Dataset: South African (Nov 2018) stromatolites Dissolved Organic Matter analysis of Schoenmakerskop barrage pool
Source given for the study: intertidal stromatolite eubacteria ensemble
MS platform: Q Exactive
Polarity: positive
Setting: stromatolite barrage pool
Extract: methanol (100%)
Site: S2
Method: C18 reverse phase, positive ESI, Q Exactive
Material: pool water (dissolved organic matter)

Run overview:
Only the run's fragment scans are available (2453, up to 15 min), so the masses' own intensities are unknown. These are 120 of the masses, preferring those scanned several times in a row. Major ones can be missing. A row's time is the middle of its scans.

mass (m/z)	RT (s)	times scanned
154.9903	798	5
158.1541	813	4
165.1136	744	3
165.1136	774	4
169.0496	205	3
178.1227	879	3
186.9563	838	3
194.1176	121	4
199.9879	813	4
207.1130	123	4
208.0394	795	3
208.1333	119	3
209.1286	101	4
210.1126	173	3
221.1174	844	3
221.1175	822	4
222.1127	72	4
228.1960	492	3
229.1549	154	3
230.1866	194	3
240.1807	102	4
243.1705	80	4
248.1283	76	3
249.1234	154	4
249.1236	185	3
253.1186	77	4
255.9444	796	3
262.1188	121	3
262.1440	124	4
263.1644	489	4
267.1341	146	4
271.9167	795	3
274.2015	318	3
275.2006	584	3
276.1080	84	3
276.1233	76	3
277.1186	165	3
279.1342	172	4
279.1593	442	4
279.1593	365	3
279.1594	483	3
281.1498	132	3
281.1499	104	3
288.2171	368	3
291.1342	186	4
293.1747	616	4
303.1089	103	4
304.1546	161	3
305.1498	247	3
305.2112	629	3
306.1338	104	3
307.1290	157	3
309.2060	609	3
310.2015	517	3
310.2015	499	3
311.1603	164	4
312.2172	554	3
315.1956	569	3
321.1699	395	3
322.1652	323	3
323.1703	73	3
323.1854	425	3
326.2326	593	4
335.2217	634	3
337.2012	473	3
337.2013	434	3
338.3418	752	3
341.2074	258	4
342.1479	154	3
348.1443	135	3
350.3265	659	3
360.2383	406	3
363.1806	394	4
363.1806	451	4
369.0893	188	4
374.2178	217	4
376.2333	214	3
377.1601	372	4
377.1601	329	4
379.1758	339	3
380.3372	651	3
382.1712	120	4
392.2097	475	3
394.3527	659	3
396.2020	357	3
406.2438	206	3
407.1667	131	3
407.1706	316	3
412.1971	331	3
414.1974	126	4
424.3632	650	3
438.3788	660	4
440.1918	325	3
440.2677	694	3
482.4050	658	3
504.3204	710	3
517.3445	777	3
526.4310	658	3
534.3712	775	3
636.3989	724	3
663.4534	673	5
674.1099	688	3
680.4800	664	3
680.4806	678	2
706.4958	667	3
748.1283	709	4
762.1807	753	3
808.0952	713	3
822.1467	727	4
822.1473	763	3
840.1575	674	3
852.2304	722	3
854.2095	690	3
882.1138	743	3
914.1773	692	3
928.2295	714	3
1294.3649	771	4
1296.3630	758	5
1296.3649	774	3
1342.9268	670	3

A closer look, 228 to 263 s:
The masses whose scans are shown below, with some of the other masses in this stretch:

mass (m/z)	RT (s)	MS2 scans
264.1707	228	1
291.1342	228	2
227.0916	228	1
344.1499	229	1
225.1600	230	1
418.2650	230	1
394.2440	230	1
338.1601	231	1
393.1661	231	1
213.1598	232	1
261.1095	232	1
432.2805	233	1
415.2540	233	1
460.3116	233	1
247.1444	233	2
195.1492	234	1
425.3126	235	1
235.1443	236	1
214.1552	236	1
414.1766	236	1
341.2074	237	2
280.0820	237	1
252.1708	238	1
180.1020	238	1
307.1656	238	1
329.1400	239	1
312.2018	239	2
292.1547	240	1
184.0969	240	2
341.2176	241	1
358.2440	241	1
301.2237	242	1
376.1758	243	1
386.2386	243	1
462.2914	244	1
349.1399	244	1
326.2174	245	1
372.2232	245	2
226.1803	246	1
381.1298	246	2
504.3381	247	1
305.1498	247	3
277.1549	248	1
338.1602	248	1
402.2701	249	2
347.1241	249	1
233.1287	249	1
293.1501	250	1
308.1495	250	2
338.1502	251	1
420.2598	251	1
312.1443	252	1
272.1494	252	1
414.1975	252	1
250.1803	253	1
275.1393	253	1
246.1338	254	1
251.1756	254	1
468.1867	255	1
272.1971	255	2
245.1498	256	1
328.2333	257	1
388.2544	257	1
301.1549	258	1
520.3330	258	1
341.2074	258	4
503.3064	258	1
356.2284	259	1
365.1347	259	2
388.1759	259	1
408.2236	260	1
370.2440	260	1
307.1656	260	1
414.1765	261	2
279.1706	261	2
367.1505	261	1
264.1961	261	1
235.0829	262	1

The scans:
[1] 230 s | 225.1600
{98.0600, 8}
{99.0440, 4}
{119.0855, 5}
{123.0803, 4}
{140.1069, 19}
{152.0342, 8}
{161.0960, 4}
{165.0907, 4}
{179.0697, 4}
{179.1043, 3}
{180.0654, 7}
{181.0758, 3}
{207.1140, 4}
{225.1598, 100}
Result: Likely formula C12H20N2O2 ([M+H]+, ion C12H21N2O2+). Estimated probability 0.79.
Peaks:
  m/z 225.1598 precursor
  m/z 165.0907 C10H13O2+ (C2H8N2 lost)
  m/z 161.0960 C11H13O+
  m/z 140.1069 C8H14NO+ (C4H7NO lost)
  m/z 123.0803 C8H11O+
  m/z 119.0855 C9H11+
  m/z 99.0440 C5H7O2+
  m/z 98.0600 C5H8NO+
Chance of each structure for C12H20N2O2 [M+H]+:
  1-[4-(2-oxopyrrolidin-1-yl)butyl]pyrrolidin-2-one, O=C1CCCN1CCCCN1CCCC1=O 0.11
  N-[4-[[(E)-but-2-enoyl]amino]butyl]but-2-enamide, CC=CC(=O)NCCCCNC(=O)C=CC 0.06
  other 0.83

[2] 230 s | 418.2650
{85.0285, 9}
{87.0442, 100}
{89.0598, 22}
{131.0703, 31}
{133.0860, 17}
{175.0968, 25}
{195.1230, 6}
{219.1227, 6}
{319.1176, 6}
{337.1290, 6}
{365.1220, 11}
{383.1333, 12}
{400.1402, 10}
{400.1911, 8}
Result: Likely formula C17H36O10 ([M+NH4]+, ion C17H40NO10+). Estimated probability 0.74.
Peaks:
  m/z 219.1227 C10H19O5+
  m/z 195.1230 C8H19O5+
  m/z 175.0968 C8H15O4+
  m/z 133.0860 C6H13O3+
  m/z 131.0703 C6H11O3+
  m/z 89.0598 C4H9O2+
  m/z 87.0442 C4H7O2+
  m/z 85.0285 C4H5O2+
Chance of each structure for C17H36O10 [M+NH4]+:
  COC(O)COCCOCCOCCOCCOCCOCCOCCO 0.26
  other 0.74

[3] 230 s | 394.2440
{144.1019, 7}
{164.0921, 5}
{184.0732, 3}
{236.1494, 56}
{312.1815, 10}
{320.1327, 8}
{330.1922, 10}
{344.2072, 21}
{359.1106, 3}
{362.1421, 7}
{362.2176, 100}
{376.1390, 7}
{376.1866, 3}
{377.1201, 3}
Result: Likely formula C18H35NO8 ([M+H]+, ion C18H36NO8+). Estimated probability 0.74.
Peaks:
  m/z 362.2176 C17H32NO7+ (CH4O lost)
  m/z 344.2072 C17H30NO6+
  m/z 330.1922 C16H28NO6+
  m/z 312.1815 C16H26NO5+
  m/z 236.1494 C10H22NO5+
  m/z 164.0921 C6H14NO4+
  m/z 144.1019 C7H14NO2+

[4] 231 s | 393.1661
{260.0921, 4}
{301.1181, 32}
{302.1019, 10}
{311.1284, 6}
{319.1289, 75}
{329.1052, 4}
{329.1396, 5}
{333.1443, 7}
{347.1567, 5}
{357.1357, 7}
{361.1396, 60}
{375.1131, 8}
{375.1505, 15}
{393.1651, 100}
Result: Tentative composition C19H25N2O7+. Estimated probability 0.79.
Peaks:
  m/z 393.1651 precursor
  m/z 361.1396 C18H21N2O6+ (CH4O lost)
  m/z 333.1443 C17H21N2O5+ (C2H4O2 lost)
  m/z 319.1289 C16H19N2O5+ (C3H6O2 lost)
  m/z 302.1019 C16H16NO5+ (C3H9NO2 lost)
  m/z 301.1181 C16H17N2O4+ (C3H8O3 lost)
  m/z 260.0921 C14H14NO4+

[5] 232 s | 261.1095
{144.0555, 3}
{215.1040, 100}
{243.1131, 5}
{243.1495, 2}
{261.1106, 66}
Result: Likely formula C13H18O4 ([M+Na]+, ion C13H18NaO4+). Another ion of the same compound would help confirm this. Estimated probability 0.71.
Peaks:
  m/z 261.1106 precursor
  m/z 215.1040 C12H16NaO2+ (CH2O2 lost)

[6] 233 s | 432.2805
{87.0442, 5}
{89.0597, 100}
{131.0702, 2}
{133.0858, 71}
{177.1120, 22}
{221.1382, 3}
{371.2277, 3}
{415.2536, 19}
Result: [M+NH4]+ of C18H38O10, probably Nonaethylene glycol, OCCOCCOCCOCCOCCOCCOCCOCCOCCO. Estimated probability 0.88. Class: Organooxygen compounds.
Peaks:
  m/z 415.2536 C18H39O10+ (NH3 lost)
  m/z 177.1120 C8H17O4+ (*CCOCCOCCOCCO)
  m/z 133.0858 C6H13O3+ (*CCOCCOCCO)
  m/z 89.0597 C4H9O2+ (*CCOCCO)
  m/z 87.0442 C4H7O2+
Chance of each structure for C18H38O10 [M+NH4]+:
  Nonaethylene glycol, OCCOCCOCCOCCOCCOCCOCCOCCOCCO 0.88
  other 0.12

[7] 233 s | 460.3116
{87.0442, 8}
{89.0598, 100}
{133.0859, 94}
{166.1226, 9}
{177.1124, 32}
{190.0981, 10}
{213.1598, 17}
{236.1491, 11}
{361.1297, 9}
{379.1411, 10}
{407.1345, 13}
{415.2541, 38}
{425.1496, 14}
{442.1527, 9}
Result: Likely formula C20H42O10 ([M+NH4]+, ion C20H46NO10+). Estimated probability 0.91. Class: Organooxygen compounds.
Peaks:
  m/z 415.2541 C18H39O10+ (C2H7N lost)
  m/z 236.1491 C10H22NO5+
  m/z 177.1124 C8H17O4+
  m/z 166.1226 C10H16NO+
  m/z 133.0859 C6H13O3+
  m/z 89.0598 C4H9O2+
  m/z 87.0442 C4H7O2+

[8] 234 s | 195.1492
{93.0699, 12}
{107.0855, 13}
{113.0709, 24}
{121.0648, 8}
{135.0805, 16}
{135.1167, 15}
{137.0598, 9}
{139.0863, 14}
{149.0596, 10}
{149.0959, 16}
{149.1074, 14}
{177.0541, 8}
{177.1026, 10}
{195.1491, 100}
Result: Tentative composition C11H19N2O+. Estimated probability 0.65.
Peaks:
  m/z 195.1491 precursor
  m/z 149.1074 C9H13N2+ (C2H6O lost)
  m/z 149.0959 C10H13O+ (CH6N2 lost)
  m/z 139.0863 C7H11N2O+ (C4H8 lost)
  m/z 135.1167 C10H15+ (CH4N2O lost)
  m/z 135.0805 C9H11O+ (C2H8N2 lost)
  m/z 121.0648 C8H9O+ (C3H10N2 lost)
  m/z 113.0709 C5H9N2O+ (C6H10 lost)
  m/z 107.0855 C8H11+ (C3H8N2O lost)
  m/z 93.0699 C7H9+

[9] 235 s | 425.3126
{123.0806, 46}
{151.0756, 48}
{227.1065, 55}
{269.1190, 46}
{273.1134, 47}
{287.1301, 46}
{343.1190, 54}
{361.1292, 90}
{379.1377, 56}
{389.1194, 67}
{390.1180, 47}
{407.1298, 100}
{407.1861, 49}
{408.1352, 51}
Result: Tentative composition C22H41N4O4+. This scan alone may not settle the call.

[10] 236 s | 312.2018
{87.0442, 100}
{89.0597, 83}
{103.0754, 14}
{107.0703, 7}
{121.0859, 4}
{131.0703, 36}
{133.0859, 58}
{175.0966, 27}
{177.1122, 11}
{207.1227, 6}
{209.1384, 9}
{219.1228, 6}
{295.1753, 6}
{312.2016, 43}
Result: Likely formula C13H26O7 ([M+NH4]+, ion C13H30NO7+). Estimated probability 0.80.
Peaks:
  m/z 312.2016 precursor
  m/z 295.1753 C13H27O7+ (NH3 lost)
  m/z 219.1228 C10H19O5+
  m/z 209.1384 C9H21O5+
  m/z 207.1227 C9H19O5+
  m/z 177.1122 C8H17O4+
  m/z 133.0859 C6H13O3+
  m/z 131.0703 C6H11O3+
  m/z 107.0703 C4H11O3+
  m/z 103.0754 C5H11O2+
  m/z 89.0597 C4H9O2+
  m/z 87.0442 C4H7O2+
Chance of each structure for C13H26O7 [M+NH4]+:
  COCCOCCOCCOCCOCCC(=O)OC 0.29
  OCCOCCOCCOCCOCCOCC1CO1 0.04
  COCCOCCOCCOCCOCCOCC=O 0.04
  other 0.63

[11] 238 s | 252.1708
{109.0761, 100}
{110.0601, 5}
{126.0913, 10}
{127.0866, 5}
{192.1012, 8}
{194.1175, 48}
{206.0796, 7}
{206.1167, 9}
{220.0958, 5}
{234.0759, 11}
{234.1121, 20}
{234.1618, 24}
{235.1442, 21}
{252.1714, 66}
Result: Tentative composition C13H22N3O2+. Another ion of the same compound would help confirm this. Estimated probability 0.85.
Peaks:
  m/z 252.1714 precursor
  m/z 235.1442 C13H19N2O2+ (NH3 lost)
  m/z 206.1167 C12H16NO2+ (CH6N2 lost)
  m/z 194.1175 C11H16NO2+ (C2H6N2 lost)
  m/z 192.1012 C11H14NO2+ (C2H8N2 lost)
  m/z 127.0866 C6H11N2O+
  m/z 126.0913 C7H12NO+
  m/z 110.0601 C6H8NO+
  m/z 109.0761 C6H9N2+

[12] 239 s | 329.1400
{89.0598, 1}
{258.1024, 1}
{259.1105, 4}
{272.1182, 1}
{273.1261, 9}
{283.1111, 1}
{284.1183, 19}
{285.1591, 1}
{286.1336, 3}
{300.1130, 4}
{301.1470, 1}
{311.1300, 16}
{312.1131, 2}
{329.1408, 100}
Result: Likely formula C20H16N4O ([M+H]+, ion C20H17N4O+). Estimated probability 0.93.
Peaks:
  m/z 329.1408 precursor
  m/z 312.1131 C20H14N3O+ (NH3 lost)
  m/z 311.1300 C20H15N4+ (H2O lost)
  m/z 300.1130 C19H14N3O+ (CH3N lost)
  m/z 286.1336 C19H16N3+ (HNCO lost)
  m/z 284.1183 C19H14N3+ (CH3NO lost)
  m/z 273.1261 C18H15N3+•
  m/z 272.1182 C18H14N3+ (C2H3NO lost)
  m/z 259.1105 C17H13N3+•
  m/z 258.1024 C17H12N3+ (C3H5NO lost)
Chance of each structure for C20H16N4O [M+H]+:
  O=C1NCCCc2[nH]c3c(ccc4cnc(-c5cccnc5)cc43)c21 0.06
  O=C1NCCc2c(-c3[nH]c4cccc5c4c3CN5)[nH]c3cccc1c23 (in silico) 0.05
  Cn1ncc2c1CCc1c-2c2c(c3c1[nH]c1ccccc13)CNC2=O 0.04
  other 0.85

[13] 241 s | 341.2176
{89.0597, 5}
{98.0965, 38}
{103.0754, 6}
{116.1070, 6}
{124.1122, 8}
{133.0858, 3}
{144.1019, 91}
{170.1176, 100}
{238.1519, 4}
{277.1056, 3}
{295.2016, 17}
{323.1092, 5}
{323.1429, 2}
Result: The ion is C15H33O8+. This scan alone may not settle the call. Some main peaks are unassigned, so the spectrum may be mixed.

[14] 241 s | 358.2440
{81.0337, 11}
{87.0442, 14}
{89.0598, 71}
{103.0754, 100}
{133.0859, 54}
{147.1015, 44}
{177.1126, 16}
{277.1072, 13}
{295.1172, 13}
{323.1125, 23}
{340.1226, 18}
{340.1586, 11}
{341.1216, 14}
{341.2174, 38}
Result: [M+NH4]+ of C15H32O8; a weak lead is COCCOCCOCCOCCOCCOCCOCCO or something close to it. Estimated probability 0.51. Class: Organooxygen compounds.
Peaks:
  m/z 341.2174 C15H33O8+ (NH3 lost)
  m/z 177.1126 C8H17O4+
  m/z 147.1015 C7H15O3+
  m/z 133.0859 C6H13O3+
  m/z 103.0754 C5H11O2+
  m/z 89.0598 C4H9O2+
  m/z 87.0442 C4H7O2+
  m/z 81.0337 C5H5O+
Chance of each structure for C15H32O8 [M+NH4]+:
  COCCOCCOCCOCCOCCOCCOCCO 0.40
  other 0.60

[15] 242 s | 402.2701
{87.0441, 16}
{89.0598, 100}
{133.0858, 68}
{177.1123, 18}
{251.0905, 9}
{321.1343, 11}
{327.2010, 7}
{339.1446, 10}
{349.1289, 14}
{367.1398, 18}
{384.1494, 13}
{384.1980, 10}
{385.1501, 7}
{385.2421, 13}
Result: Likely formula C17H36O9 ([M+NH4]+, ion C17H40NO9+). Estimated probability 0.97. Class: Organooxygen compounds.
Peaks:
  m/z 385.2421 C17H37O9+ (NH3 lost)
  m/z 327.2010 C14H31O8+ (C3H9NO lost)
  m/z 177.1123 C8H17O4+
  m/z 133.0858 C6H13O3+
  m/z 89.0598 C4H9O2+
  m/z 87.0441 C4H7O2+

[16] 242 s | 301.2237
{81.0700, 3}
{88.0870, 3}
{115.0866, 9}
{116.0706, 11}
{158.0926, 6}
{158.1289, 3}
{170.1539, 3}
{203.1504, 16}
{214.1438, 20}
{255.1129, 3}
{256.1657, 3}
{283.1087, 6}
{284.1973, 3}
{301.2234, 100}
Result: Likely formula C14H28N4O3 ([M+H]+, ion C14H29N4O3+). Estimated probability 0.96. Class: Carboxylic acids and derivatives.
Peaks:
  m/z 301.2234 precursor
  m/z 284.1973 C14H26N3O3+ (NH3 lost)
  m/z 256.1657 C12H22N3O3+ (C2H7N lost)
  m/z 214.1438 C11H20NO3+ (C3H9N3 lost)
  m/z 203.1504 C8H19N4O2+ (C6H10O lost)
  m/z 170.1539 C10H20NO+
  m/z 158.1289 C7H16N3O+
  m/z 158.0926 C6H12N3O2+
  m/z 116.0706 C5H10NO2+
  m/z 115.0866 C5H11N2O+
  m/z 88.0870 C3H10N3+
  m/z 81.0700 C6H9+

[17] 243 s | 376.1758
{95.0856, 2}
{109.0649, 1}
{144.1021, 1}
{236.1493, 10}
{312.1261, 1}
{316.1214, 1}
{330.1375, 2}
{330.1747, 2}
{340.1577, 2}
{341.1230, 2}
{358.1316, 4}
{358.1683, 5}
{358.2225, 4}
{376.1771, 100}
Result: Small ions: 144.1021 C7H14NO2+, 109.0649 C7H9O+, 95.0856 C7H11+.

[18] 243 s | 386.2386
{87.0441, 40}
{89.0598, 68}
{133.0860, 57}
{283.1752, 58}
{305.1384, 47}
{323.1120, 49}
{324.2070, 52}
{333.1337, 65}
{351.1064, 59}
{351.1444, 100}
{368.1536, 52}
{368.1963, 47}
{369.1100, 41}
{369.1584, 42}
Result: The ion is C16H36NO9+. This scan alone may not settle the call.

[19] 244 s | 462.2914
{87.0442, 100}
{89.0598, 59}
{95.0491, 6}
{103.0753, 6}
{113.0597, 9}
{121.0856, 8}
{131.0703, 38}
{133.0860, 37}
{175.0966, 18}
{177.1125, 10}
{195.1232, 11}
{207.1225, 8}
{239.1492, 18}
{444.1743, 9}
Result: Tentative composition C19H44NO11+. Estimated probability 0.51.
Peaks:
  m/z 239.1492 C10H23O6+
  m/z 207.1225 C9H19O5+
  m/z 195.1232 C8H19O5+
  m/z 177.1125 C8H17O4+
  m/z 175.0966 C8H15O4+
  m/z 133.0860 C6H13O3+
  m/z 131.0703 C6H11O3+
  m/z 113.0597 C6H9O2+
  m/z 103.0753 C5H11O2+
  m/z 95.0491 C6H7O+
  m/z 89.0598 C4H9O2+
  m/z 87.0442 C4H7O2+

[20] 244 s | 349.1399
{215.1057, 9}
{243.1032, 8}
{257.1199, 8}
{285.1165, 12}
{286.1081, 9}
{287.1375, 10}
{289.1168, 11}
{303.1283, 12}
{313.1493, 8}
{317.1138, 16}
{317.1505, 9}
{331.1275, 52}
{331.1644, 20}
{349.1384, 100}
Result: Tentative composition C17H21N2O6+.

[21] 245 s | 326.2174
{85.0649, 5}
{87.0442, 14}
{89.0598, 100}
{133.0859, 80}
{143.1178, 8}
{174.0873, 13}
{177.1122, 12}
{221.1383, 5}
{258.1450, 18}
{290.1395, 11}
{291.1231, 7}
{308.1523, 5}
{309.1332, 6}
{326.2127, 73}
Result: Tentative formulas, best first: C14H32NO7+, score 0.49. Small ions: 174.0873 C6H12N3O3+, 143.1178 C7H15N2O+, 133.0859 C6H13O3+, 89.0598 C4H9O2+, 87.0442 C4H7O2+. Often a marker: 133.0859 (polyethylene glycol unit), 89.0598 (polyethylene glycol unit); isomers are possible.

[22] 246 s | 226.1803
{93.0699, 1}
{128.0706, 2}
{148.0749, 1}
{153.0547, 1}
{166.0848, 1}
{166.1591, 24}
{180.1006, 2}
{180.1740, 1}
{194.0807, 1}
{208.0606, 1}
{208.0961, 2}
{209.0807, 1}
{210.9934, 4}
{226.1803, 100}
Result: Tentative composition C13H24NO2+. Estimated probability 0.64.
Peaks:
  m/z 226.1803 precursor
  m/z 180.1740 C12H22N+ (CH2O2 lost)
  m/z 166.1591 C11H20N+ (C2H4O2 lost)
  m/z 128.0706 C6H10NO2+ (C7H14 lost)

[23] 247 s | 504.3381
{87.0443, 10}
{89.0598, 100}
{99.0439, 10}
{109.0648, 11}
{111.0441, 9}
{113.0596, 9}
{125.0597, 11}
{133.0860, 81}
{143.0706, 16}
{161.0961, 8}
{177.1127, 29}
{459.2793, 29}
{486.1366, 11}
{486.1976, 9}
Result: Likely formula C22H46O11 ([M+NH4]+, ion C22H50NO11+). This scan alone may not settle the call. Estimated probability 0.90.
Peaks:
  m/z 459.2793 C20H43O11+ (C2H7N lost)
  m/z 177.1127 C8H17O4+
  m/z 161.0961 C11H13O+
  m/z 143.0706 C7H11O3+
  m/z 133.0860 C6H13O3+
  m/z 125.0597 C7H9O2+
  m/z 113.0596 C6H9O2+
  m/z 111.0441 C6H7O2+
  m/z 109.0648 C7H9O+
  m/z 99.0439 C5H7O2+
  m/z 89.0598 C4H9O2+
  m/z 87.0443 C4H7O2+

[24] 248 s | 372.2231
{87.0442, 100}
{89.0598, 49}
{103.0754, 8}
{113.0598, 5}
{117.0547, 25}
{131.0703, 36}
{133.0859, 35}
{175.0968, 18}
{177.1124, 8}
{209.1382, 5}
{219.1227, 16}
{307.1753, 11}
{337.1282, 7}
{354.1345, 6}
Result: Likely formula C15H30O9 ([M+NH4]+, ion C15H34NO9+). Estimated probability 0.86.
Peaks:
  m/z 307.1753 C14H27O7+
  m/z 209.1382 C9H21O5+
  m/z 177.1124 C8H17O4+
  m/z 175.0968 C8H15O4+
  m/z 133.0859 C6H13O3+
  m/z 131.0703 C6H11O3+
  m/z 117.0547 C5H9O3+
  m/z 113.0598 C6H9O2+
  m/z 103.0754 C5H11O2+
  m/z 89.0598 C4H9O2+
  m/z 87.0442 C4H7O2+
Chance of each structure for C15H30O9 [M+NH4]+:
  O=C(O)CCOCCOCCOCCOCCOCCOCCO 0.12
  CC(=O)OCCOCCOCCOCCOCCOCCOCO (in silico) 0.05
  CC(=O)OCOCCOCCOCCOCCOCCOCCO (in silico) 0.04
  other 0.79

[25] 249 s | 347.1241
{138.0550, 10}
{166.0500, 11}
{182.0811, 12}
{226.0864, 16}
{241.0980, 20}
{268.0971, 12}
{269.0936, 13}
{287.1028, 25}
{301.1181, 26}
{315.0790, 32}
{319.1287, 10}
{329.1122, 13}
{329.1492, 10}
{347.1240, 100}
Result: Tentative composition C17H19N2O6+. Estimated probability 0.86.
Peaks:
  m/z 347.1240 precursor
  m/z 329.1122 C17H17N2O5+ (H2O lost)
  m/z 319.1287 C16H19N2O5+ (CO lost)
  m/z 301.1181 C16H17N2O4+ (CH2O2 lost)
  m/z 287.1028 C15H15N2O4+ (C2H4O2 lost)
  m/z 268.0971 C16H14NO3+ (CH5NO3 lost)
  m/z 241.0980 C14H13N2O2+
  m/z 226.0864 C14H12NO2+
  m/z 182.0811 C9H12NO3+
  m/z 166.0500 C8H8NO3+
  m/z 138.0550 C7H8NO2+

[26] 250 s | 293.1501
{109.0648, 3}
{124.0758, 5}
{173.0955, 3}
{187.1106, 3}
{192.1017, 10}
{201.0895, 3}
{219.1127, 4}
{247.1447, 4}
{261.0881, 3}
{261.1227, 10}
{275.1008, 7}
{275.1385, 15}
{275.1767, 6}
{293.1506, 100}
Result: Likely formula C15H20N2O4 ([M+H]+, ion C15H21N2O4+). Estimated probability 0.81.
Peaks:
  m/z 293.1506 precursor
  m/z 275.1385 C15H19N2O3+ (H2O lost)
  m/z 261.1227 C14H17N2O3+ (CH4O lost)
  m/z 247.1447 C14H19N2O2+ (CH2O2 lost)
  m/z 219.1127 C12H15N2O2+ (C3H6O2 lost)
  m/z 192.1017 C11H14NO2+
  m/z 173.0955 C12H13O+
  m/z 124.0758 C7H10NO+
  m/z 109.0648 C7H9O+
Chance of each structure for C15H20N2O4 [M+H]+:
  Fusarochromanone, CC1(C)CC(=O)c2c(ccc(C(=O)CC(N)CO)c2N)O1 0.20
  other 0.80

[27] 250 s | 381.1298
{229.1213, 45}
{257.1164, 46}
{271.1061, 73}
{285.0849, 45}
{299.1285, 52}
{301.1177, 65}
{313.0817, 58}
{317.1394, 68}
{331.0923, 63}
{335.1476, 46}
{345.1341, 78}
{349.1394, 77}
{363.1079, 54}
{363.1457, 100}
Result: The ion is C17H21N2O8+. This scan alone may not settle the call.

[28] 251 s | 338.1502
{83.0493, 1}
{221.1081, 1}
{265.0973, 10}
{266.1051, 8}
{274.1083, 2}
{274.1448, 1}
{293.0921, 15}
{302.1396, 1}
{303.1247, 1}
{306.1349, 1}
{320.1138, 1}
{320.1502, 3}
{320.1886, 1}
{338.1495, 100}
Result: Likely Zolpidem carboxylic acid, Cc1ccc2nc(-c3ccc(C(=O)O)cc3)c(CC(=O)N(C)C)n2c1 or a close isomer (C19H19N3O3, [M+H]+). Estimated probability 0.89. Class: Azoles.
Peaks:
  m/z 338.1495 precursor
  m/z 293.0921 C17H13N2O3+ (C2H7N lost)
  m/z 266.1051 C16H14N2O2+•
  m/z 265.0973 C16H13N2O2+ (C3H7NO lost)
  m/z 221.1081 C15H13N2+
  m/z 83.0493 C5H7O+
Chance of each structure for C19H19N3O3 [M+H]+:
  Zolpidem carboxylic acid, Cc1ccc2nc(-c3ccc(C(=O)O)cc3)c(CC(=O)N(C)C)n2c1 0.18
  Cc1ccc(-c2nc3ccc(C(=O)O)cn3c2CC(=O)N(C)C)cc1 0.15
  other 0.67

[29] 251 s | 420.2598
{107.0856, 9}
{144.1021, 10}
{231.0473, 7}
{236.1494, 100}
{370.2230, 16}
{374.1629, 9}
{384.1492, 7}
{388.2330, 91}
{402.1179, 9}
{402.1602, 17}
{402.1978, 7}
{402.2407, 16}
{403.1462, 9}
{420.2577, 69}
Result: Tentative formulas, best first: C20H38NO8+, score 0.36. Mass differences fit CH4O to 388.2330. Small ions: 144.1021 C7H14NO2+, 107.0856 C8H11+.

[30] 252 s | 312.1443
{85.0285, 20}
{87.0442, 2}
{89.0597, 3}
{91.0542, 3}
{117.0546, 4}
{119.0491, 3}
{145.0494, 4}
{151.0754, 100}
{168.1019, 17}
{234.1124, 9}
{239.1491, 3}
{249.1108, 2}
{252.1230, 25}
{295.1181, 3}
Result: The ion is C15H22NO6+. Estimated probability 1.00. Class: Phenols.
Peaks:
  m/z 252.1230 C13H18NO4+ (C2H4O2 lost)
  m/z 234.1124 C13H16NO3+ (C2H6O3 lost)
  m/z 168.1019 C9H14NO2+
  m/z 151.0754 C9H11O2+
  m/z 85.0285 C4H5O2+

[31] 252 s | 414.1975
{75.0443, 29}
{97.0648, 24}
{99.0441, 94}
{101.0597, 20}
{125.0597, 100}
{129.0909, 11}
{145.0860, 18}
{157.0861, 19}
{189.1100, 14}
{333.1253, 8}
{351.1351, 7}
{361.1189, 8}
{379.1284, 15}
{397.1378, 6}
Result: Likely formula C16H28O11 ([M+NH4]+, ion C16H32NO11+). Estimated probability 0.76.
Peaks:
  m/z 157.0861 C8H13O3+
  m/z 145.0860 C7H13O3+
  m/z 129.0909 C7H13O2+
  m/z 125.0597 C7H9O2+
  m/z 101.0597 C5H9O2+
  m/z 99.0441 C5H7O2+
  m/z 97.0648 C6H9O+
  m/z 75.0443 C3H7O2+

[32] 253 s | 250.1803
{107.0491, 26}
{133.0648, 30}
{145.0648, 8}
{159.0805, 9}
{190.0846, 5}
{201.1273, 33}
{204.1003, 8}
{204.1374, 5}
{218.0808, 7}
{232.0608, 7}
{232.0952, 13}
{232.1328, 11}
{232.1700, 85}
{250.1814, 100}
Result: Tentatively N,O-Didesvenlafaxine, CNCC(c1ccc(O)cc1)C1(O)CCCCC1 (C15H23NO2, [M+H]+). Estimated probability 0.57.
Peaks:
  m/z 250.1814 precursor
  m/z 232.1700 C15H22NO+ (H2O lost)
  m/z 204.1374 C13H18NO+ (C2H6O lost)
  m/z 201.1273 C14H17O+
  m/z 133.0648 C9H9O+
  m/z 107.0491 C7H7O+
Chance of each structure for C15H23NO2 [M+H]+:
  N,O-Didesvenlafaxine, CNCC(c1ccc(O)cc1)C1(O)CCCCC1 0.57
  other 0.43

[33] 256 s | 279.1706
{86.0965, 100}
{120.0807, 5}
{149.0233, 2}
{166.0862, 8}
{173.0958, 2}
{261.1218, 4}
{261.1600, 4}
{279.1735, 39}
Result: H-Leu-Phe-OH, C15H22N2O3, [M+H]+, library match (level 2). SMILES CC(C)CC(N)C(=O)NC(Cc1ccccc1)C(=O)O Stereochemistry is not determined. Belongs to Organic acids and derivatives / Carboxylic acids and derivatives.
Peaks:
  m/z 279.1735 precursor
  m/z 166.0862 C9H12NO2+
  m/z 149.0233 C8H5O3+
  m/z 120.0807 C8H10N+
  m/z 86.0965 C5H12N+

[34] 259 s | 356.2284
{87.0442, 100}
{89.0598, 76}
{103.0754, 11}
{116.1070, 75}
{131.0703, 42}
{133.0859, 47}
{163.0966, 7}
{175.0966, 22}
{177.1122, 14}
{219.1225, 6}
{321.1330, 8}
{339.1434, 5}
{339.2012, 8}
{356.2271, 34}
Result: The ion is C15H34NO8+. Estimated probability 0.97.
Peaks:
  m/z 356.2271 precursor
  m/z 339.2012 C15H31O8+ (NH3 lost)
  m/z 177.1122 C8H17O4+
  m/z 175.0966 C8H15O4+
  m/z 163.0966 C7H15O4+
  m/z 133.0859 C6H13O3+
  m/z 131.0703 C6H11O3+
  m/z 103.0754 C5H11O2+
  m/z 89.0598 C4H9O2+
  m/z 87.0442 C4H7O2+

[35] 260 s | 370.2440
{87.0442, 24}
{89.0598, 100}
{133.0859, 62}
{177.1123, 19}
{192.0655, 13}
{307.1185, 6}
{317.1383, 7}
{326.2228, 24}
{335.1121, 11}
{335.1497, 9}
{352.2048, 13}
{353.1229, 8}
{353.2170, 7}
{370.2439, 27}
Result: The ion is C16H36NO8+. Another ion of the same compound would help confirm this. Estimated probability 0.94.
Peaks:
  m/z 370.2439 precursor
  m/z 353.2170 C16H33O8+ (NH3 lost)
  m/z 177.1123 C8H17O4+
  m/z 133.0859 C6H13O3+
  m/z 89.0598 C4H9O2+
  m/z 87.0442 C4H7O2+

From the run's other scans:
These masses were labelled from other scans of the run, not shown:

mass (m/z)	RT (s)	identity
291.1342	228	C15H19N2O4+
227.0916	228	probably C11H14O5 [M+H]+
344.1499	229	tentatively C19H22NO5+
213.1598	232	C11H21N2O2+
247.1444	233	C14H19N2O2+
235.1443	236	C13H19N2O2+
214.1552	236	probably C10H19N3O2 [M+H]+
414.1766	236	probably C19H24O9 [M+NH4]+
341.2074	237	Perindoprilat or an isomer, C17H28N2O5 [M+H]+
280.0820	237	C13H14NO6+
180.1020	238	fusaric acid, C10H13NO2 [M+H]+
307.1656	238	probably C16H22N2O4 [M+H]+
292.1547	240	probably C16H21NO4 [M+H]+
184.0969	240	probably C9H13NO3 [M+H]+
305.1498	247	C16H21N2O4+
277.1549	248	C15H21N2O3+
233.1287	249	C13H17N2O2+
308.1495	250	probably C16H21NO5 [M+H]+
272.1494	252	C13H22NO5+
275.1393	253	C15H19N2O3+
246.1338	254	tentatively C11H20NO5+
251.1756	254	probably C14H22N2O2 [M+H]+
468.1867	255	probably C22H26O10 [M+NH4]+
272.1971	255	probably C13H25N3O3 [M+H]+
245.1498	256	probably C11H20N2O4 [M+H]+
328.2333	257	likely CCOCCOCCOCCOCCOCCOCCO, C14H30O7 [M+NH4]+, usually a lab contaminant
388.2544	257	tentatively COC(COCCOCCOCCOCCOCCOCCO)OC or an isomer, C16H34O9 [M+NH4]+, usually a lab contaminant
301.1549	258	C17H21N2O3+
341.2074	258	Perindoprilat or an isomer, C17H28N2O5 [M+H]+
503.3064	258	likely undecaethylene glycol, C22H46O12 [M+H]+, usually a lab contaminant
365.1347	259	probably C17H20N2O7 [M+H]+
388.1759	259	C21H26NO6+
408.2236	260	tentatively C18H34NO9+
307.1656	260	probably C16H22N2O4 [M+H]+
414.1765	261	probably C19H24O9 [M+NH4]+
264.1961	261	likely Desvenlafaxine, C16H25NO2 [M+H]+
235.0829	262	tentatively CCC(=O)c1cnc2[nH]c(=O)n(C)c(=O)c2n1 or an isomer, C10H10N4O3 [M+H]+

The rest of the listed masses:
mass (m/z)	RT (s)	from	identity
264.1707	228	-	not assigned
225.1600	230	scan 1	probably C12H20N2O2 [M+H]+
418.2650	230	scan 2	probably C17H36O10 [M+NH4]+
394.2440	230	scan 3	probably C18H35NO8 [M+H]+
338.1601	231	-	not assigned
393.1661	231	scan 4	tentatively C19H25N2O7+
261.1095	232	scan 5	probably C13H18O4 [M+Na]+
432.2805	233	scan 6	likely Nonaethylene glycol, C18H38O10 [M+NH4]+, usually a lab contaminant
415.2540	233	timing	probably [M+H]+ of the molecule that gives 432.2805 (likely Nonaethylene glycol), usually a lab contaminant
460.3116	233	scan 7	probably C20H42O10 [M+NH4]+, in a PEG-type series, so probably a contaminant
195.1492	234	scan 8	tentatively C11H19N2O+
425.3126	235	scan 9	tentatively C22H41N4O4+
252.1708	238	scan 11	tentatively C13H22N3O2+
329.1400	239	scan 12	probably C20H16N4O [M+H]+
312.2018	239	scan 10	probably C13H26O7 [M+NH4]+
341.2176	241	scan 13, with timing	probably [M+H]+ of the molecule that gives 358.2440 (tentatively COCCOCCOCCOCCOCCOCCOCCO or an isomer), usually a lab contaminant
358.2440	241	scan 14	tentatively COCCOCCOCCOCCOCCOCCOCCO or an isomer, C15H32O8 [M+NH4]+, usually a lab contaminant
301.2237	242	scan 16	probably C14H28N4O3 [M+H]+
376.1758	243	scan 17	not assigned
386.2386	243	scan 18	probably C16H36NO9+
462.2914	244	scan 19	tentatively C19H44NO11+
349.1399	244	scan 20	tentatively C17H21N2O6+
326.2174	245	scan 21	not assigned
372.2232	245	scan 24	probably C15H30O9 [M+NH4]+
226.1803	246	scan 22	tentatively C13H24NO2+
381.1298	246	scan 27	probably C17H21N2O8+
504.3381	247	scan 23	probably C22H46O11 [M+NH4]+, in a PEG-type series, so probably a contaminant
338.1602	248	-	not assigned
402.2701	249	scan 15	probably C17H36O9 [M+NH4]+, in a PEG-type series, so probably a contaminant
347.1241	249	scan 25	tentatively C17H19N2O6+
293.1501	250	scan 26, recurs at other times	probably C15H20N2O4 [M+H]+ (perhaps background, or a peak's tail)
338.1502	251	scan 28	likely Zolpidem carboxylic acid or an isomer, C19H19N3O3 [M+H]+
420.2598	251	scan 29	not assigned
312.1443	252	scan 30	C15H22NO6+
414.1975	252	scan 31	probably C16H28O11 [M+NH4]+
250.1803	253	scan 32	tentatively N,O-Didesvenlafaxine, C15H23NO2 [M+H]+
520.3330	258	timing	probably [M+NH4]+ of the molecule that gives 503.3064 (likely undecaethylene glycol), usually a lab contaminant
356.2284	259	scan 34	C15H34NO8+
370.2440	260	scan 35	probably C16H36NO8+
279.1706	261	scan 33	putatively H-Leu-Phe-OH or an isomer, C15H22N2O3 [M+H]+
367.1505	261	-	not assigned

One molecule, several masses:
- At 233 s, 2 masses probably come from one molecule, likely Nonaethylene glycol (C18H38O10), usually a lab contaminant: 432.2805 [M+NH4]+ and 415.2540 [M+H]+.
- At 241 s, 2 masses probably come from one molecule, tentatively COCCOCCOCCOCCOCCOCCOCCO or an isomer (C15H32O8), usually a lab contaminant: 358.2440 [M+NH4]+ and 341.2176 [M+H]+.
- At 258 s, 2 masses probably come from one molecule, likely undecaethylene glycol (C22H46O12), usually a lab contaminant: 503.3064 [M+H]+ and 520.3330 [M+NH4]+.